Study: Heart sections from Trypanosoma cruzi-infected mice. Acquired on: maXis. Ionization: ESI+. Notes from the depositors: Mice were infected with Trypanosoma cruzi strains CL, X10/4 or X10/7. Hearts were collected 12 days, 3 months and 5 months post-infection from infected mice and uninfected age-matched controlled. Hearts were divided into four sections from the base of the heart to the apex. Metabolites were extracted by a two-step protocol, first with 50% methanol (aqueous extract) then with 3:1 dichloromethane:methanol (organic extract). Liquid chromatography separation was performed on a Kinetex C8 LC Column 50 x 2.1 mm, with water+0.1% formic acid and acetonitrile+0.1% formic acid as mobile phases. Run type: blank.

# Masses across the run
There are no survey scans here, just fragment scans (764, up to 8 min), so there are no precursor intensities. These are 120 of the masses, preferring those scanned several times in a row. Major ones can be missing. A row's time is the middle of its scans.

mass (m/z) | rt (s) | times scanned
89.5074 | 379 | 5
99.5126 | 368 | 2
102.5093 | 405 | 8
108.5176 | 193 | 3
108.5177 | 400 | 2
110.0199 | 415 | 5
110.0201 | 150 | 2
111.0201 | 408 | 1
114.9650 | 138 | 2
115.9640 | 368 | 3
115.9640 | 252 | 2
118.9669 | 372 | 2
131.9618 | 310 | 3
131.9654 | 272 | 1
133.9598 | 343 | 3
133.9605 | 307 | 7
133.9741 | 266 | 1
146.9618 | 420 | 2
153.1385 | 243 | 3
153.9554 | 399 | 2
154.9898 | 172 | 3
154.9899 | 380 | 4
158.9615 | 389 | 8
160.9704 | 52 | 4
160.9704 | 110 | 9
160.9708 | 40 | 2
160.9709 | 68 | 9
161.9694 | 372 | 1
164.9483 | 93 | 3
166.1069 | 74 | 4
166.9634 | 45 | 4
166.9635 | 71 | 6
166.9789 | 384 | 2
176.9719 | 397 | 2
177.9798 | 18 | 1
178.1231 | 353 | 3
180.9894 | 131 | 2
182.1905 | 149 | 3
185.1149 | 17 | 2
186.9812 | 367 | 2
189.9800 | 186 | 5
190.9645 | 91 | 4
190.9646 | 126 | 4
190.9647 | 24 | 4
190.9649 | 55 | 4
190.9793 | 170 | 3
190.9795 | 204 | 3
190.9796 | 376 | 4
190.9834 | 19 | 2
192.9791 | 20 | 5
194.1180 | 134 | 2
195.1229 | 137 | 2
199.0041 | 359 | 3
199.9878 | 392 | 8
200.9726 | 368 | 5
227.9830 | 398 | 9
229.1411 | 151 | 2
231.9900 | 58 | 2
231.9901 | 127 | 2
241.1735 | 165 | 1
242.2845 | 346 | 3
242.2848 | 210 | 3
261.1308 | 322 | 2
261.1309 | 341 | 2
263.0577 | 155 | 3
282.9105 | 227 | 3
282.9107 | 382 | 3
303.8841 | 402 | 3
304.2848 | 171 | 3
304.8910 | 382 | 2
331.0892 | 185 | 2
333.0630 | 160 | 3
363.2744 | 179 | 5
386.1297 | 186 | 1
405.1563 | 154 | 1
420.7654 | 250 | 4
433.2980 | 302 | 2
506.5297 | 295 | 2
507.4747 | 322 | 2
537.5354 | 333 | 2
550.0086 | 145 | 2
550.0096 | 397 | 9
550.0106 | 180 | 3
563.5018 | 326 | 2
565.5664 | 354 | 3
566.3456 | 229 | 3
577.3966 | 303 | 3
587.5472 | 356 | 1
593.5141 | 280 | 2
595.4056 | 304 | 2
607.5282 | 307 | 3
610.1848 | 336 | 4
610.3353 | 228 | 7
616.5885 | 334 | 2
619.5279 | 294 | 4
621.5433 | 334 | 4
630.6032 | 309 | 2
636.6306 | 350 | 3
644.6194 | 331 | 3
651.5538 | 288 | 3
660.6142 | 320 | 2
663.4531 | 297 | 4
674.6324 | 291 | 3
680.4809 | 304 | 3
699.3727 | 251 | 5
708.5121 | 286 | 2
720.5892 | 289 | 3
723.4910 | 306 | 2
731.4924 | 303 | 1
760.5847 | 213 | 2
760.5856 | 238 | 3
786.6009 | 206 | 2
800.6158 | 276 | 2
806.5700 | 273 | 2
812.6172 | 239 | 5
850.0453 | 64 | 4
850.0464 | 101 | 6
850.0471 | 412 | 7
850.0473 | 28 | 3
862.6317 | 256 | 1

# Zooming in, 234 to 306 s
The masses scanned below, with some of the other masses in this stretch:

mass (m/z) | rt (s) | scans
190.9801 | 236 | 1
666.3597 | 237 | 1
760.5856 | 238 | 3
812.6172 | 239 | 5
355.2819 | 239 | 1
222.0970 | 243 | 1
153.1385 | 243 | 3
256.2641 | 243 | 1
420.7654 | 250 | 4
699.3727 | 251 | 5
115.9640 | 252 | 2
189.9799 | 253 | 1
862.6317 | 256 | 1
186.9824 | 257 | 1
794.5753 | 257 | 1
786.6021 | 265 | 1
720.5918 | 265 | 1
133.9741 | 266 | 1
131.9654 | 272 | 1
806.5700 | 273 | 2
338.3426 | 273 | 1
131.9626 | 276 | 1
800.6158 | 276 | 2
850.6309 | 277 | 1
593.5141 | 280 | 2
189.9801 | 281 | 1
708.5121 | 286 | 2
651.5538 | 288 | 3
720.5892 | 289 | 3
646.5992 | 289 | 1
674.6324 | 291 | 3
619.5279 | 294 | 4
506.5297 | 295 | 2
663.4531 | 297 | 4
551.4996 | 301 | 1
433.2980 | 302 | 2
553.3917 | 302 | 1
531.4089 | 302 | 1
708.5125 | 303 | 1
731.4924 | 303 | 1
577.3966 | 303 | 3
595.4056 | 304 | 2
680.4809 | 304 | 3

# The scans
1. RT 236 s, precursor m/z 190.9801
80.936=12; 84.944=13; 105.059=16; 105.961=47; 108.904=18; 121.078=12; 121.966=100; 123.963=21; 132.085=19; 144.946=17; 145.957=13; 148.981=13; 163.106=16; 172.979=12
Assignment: Mass differences fit CH3NO to 145.957.

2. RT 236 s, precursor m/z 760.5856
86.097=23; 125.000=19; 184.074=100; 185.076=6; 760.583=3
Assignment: [M+H]+ of PC 34:1, C42H82NO8P (rule-based lipid annotation). Only the total of carbons and double bonds is known.
Peak formulas, by exact mass:
- 760.583: C42H83NO8P+ precursor
- 125.000: C2H6O4P+
- 86.097: C5H12N+

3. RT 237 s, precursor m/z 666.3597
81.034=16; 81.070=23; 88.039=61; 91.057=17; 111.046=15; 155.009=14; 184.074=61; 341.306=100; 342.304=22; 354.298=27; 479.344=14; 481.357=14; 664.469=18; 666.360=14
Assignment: No annotation.

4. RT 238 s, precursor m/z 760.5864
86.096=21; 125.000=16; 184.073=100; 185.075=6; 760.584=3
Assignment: phosphatidylcholine; PC 34:1; C42H82NO8P; [M+H]+.
Peak formulas, by exact mass:
- 760.584: C42H83NO8P+ precursor
- 125.000: C2H6O4P+
- 86.096: C5H12N+

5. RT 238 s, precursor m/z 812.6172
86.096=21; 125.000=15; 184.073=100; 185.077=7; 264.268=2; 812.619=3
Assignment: [M+H]+ of PC 38:3, C46H86NO8P (rule-based lipid annotation).
Peak formulas, by exact mass:
- 812.619: C46H87NO8P+ precursor
- 125.000: C2H6O4P+
- 86.096: C5H12N+

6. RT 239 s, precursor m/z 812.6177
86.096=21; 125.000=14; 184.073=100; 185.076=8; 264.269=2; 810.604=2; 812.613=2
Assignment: Lipid: PC 38:3 (C46H86NO8P, [M+H]+).
Peak formulas, by exact mass:
- 812.613: C46H87NO8P+ precursor
- 125.000: C2H6O4P+
- 86.096: C5H12N+

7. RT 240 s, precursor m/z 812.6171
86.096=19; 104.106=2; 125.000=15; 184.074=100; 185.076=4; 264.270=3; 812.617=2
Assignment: [M+H]+ of PC 38:3, C46H86NO8P (rule-based lipid annotation).
Peak formulas, by exact mass:
- 812.617: C46H87NO8P+ precursor
- 125.000: C2H6O4P+
- 86.096: C5H12N+

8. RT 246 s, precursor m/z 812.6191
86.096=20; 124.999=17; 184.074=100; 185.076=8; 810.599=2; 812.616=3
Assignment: phosphatidylcholine; PC 38:3; C46H86NO8P; [M+H]+.
Peak formulas, by exact mass:
- 812.616: C46H87NO8P+ precursor
- 124.999: C2H6O4P+
- 86.096: C5H12N+

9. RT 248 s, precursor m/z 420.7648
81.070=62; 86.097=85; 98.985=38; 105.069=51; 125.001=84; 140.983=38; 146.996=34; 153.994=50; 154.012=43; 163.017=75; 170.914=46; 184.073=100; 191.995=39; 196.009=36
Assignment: Unknown.

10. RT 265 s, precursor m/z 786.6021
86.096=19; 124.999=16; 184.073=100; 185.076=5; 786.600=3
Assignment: Lipid: PC 36:2 (C44H84NO8P, [M+H]+).
Peak formulas, by exact mass:
- 786.600: C44H85NO8P+ precursor
- 124.999: C2H6O4P+
- 86.096: C5H12N+

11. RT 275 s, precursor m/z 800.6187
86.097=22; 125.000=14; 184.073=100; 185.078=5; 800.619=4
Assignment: Ion formula C45H87NO8P+; adduct and structure open. Class: Glycerophospholipids.
Peak formulas, by exact mass:
- 800.619: C45H87NO8P+ precursor
- 184.073: C5H15NO4P+
- 125.000: C2H6O4P+
- 86.097: C5H12N+

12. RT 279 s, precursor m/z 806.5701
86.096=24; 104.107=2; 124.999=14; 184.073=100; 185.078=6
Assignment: [M+H]+ of PC 38:6, C46H80NO8P (rule-based lipid annotation).
Peak formulas, by exact mass:
- 124.999: C2H6O4P+
- 86.096: C5H12N+

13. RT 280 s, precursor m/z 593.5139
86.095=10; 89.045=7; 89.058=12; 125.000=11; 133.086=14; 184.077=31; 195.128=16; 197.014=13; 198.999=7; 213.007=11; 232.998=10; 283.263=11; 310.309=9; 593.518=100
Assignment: Unassigned.

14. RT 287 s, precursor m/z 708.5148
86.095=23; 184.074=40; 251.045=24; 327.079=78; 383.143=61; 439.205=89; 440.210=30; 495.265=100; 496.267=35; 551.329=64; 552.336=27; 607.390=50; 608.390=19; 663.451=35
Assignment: Mass differences fit C2H7N to 663.451.

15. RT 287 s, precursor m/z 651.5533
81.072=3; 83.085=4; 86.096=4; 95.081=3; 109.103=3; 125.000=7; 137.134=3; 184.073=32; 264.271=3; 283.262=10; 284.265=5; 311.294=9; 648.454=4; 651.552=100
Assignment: No confident match or formula.

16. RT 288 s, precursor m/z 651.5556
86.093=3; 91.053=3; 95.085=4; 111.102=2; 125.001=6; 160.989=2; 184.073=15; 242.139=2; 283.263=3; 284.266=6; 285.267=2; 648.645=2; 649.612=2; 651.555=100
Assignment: Not annotated.

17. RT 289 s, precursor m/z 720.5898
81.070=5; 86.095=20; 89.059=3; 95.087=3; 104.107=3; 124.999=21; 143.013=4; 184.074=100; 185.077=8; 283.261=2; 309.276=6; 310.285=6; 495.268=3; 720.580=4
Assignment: Lipid: PC O-32:0 (C40H82NO7P, [M+H]+).
Peak formulas, by exact mass:
- 720.580: C40H83NO7P+ precursor
- 309.276: C20H37O2+
- 124.999: C2H6O4P+
- 86.095: C5H12N+
- 81.070: C6H9+

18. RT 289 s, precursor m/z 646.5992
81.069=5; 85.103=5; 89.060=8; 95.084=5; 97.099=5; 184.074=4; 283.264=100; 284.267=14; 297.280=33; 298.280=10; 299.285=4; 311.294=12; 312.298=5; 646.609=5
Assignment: Formula candidates: C38H80NO6+ 0.51. If right, neutral C38H76O6, [M+NH4]+. Under C38H80NO6+: fragment formulas: 311.294 C20H39O2+, 297.280 C19H37O2+, 283.264 C18H35O2+, 95.084 C7H11+, 85.103 C6H13+, 81.069 C6H9+.

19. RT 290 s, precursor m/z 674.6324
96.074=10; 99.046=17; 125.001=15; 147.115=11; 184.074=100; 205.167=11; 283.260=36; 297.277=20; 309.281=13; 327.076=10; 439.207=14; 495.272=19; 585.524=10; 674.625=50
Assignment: Formula candidates: C40H84NO6+ 0.28.

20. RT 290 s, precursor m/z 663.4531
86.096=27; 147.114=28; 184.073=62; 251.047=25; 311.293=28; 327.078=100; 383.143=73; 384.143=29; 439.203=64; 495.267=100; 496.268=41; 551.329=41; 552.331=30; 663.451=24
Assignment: No annotation.

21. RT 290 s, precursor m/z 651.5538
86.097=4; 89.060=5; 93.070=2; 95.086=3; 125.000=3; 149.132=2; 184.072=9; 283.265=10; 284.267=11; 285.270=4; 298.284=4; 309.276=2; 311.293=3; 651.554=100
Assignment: Not annotated.

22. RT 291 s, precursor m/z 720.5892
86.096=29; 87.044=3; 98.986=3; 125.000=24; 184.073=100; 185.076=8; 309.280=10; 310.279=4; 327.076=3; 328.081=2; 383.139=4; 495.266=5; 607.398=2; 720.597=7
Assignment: Level 3: PC O-32:0 | C40H82NO7P | [M+H]+.
Peak formulas, by exact mass:
- 720.597: C40H83NO7P+ precursor
- 309.280: C20H37O2+
- 184.073: C5H15NO4P+
- 125.000: C2H6O4P+
- 86.096: C5H12N+

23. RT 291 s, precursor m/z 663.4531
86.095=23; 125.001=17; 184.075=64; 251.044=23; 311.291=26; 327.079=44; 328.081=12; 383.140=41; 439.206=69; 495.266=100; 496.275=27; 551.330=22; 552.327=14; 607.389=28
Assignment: Mass differences fit C4H8 to 607.389.

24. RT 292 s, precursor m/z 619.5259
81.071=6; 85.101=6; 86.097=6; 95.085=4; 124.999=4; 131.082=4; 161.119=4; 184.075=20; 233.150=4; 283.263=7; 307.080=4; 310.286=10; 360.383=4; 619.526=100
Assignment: Formula candidates: C34H71N2O7+ 0.18.

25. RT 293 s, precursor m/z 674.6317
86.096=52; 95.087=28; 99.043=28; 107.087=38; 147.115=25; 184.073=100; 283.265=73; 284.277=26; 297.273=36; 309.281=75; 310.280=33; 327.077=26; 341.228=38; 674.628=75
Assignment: Unassigned.

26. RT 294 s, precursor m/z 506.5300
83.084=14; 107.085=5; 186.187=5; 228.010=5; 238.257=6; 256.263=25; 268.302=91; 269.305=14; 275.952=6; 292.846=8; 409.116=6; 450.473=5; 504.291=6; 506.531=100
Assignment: Ion C34H68NO+, likely [M+H]+ of C34H67NO; structure open. Class: Fatty Acyls.
Peak formulas, by exact mass:
- 506.531: C34H68NO+ precursor
- 268.302: C18H38N+
- 256.263: C16H34NO+
- 107.085: C8H11+
Ranked candidates for C34H67NO [M+H]+:
- 0.43 N-[(Z)-octadec-9-enyl]hexadecanamide, CCCCCCCCC=CCCCCCCCCNC(=O)CCCCCCCCCCCCCCC
- 0.57 not listed

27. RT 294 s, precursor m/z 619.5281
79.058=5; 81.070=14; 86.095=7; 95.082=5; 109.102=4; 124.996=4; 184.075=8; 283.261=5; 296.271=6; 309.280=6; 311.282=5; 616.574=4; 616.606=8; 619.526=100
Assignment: Not annotated.

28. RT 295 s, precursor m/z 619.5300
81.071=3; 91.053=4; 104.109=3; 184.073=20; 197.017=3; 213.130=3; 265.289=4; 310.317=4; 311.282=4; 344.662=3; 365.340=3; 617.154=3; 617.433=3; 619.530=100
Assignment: No confident match or formula.

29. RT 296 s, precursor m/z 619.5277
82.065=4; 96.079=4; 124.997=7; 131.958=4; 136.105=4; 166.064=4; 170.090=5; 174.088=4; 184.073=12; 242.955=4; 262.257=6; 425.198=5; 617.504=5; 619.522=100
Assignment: Unknown.

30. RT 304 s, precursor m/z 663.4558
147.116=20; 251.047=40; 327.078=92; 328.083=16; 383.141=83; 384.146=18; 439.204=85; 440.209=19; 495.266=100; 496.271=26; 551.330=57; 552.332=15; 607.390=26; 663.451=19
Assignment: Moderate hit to Tris(2,4-di-tert-butylphenyl)phosphate, CC(C)(C)c1ccc(OP(=O)(Oc2ccc(C(C)(C)C)cc2C(C)(C)C)Oc2ccc(C(C)(C)C)cc2C(C)(C)C)c(C(C)(C)C)c1; C42H63O4P as [M+H]+. The formula is firmer than the structure. Compound class: Organic acids and derivatives / Organic phosphoric acids and derivatives.
Peak formulas, by exact mass:
- 663.451: C42H64O4P+ precursor
- 607.390: C38H56O4P+ loss of C4H8
- 551.330: C34H48O4P+ loss of C8H16
- 495.266: C30H40O4P+ loss of C12H24
- 439.204: C26H32O4P+
- 383.141: C22H24O4P+

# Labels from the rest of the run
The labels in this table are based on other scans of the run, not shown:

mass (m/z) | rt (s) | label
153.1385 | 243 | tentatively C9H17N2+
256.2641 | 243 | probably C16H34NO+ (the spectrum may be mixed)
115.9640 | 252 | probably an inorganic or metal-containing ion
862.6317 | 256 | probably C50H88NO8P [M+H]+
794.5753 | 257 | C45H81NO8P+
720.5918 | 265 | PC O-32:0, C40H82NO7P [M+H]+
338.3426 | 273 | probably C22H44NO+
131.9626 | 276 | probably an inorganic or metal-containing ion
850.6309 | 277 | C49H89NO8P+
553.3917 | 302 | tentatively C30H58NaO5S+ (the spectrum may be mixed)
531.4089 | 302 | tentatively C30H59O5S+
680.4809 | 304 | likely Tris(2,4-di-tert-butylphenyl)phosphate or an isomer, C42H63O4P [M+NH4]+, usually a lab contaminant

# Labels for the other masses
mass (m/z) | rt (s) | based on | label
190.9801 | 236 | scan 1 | unknown
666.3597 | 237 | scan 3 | unknown
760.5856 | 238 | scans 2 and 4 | PC 34:1, C42H82NO8P [M+H]+
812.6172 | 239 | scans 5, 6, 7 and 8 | PC 38:3, C46H86NO8P [M+H]+
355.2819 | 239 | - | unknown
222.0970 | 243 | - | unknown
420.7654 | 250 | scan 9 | unknown
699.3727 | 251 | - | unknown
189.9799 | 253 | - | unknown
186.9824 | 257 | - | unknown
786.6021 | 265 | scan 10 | PC 36:2, C44H84NO8P [M+H]+
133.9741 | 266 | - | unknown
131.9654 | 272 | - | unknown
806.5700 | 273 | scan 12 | PC 38:6, C46H80NO8P [M+H]+
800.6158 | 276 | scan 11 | C45H87NO8P+
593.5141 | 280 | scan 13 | unknown
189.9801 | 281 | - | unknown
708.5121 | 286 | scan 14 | unknown
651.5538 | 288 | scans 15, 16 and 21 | unknown
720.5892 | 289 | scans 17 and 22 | PC O-32:0, C40H82NO7P [M+H]+
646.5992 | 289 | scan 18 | unknown
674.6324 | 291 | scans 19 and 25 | unknown
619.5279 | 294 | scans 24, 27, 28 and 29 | unknown
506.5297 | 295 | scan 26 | probably C34H67NO [M+H]+
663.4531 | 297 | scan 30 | tentatively Tris(2,4-di-tert-butylphenyl)phosphate or an isomer, C42H63O4P [M+H]+, usually a lab contaminant
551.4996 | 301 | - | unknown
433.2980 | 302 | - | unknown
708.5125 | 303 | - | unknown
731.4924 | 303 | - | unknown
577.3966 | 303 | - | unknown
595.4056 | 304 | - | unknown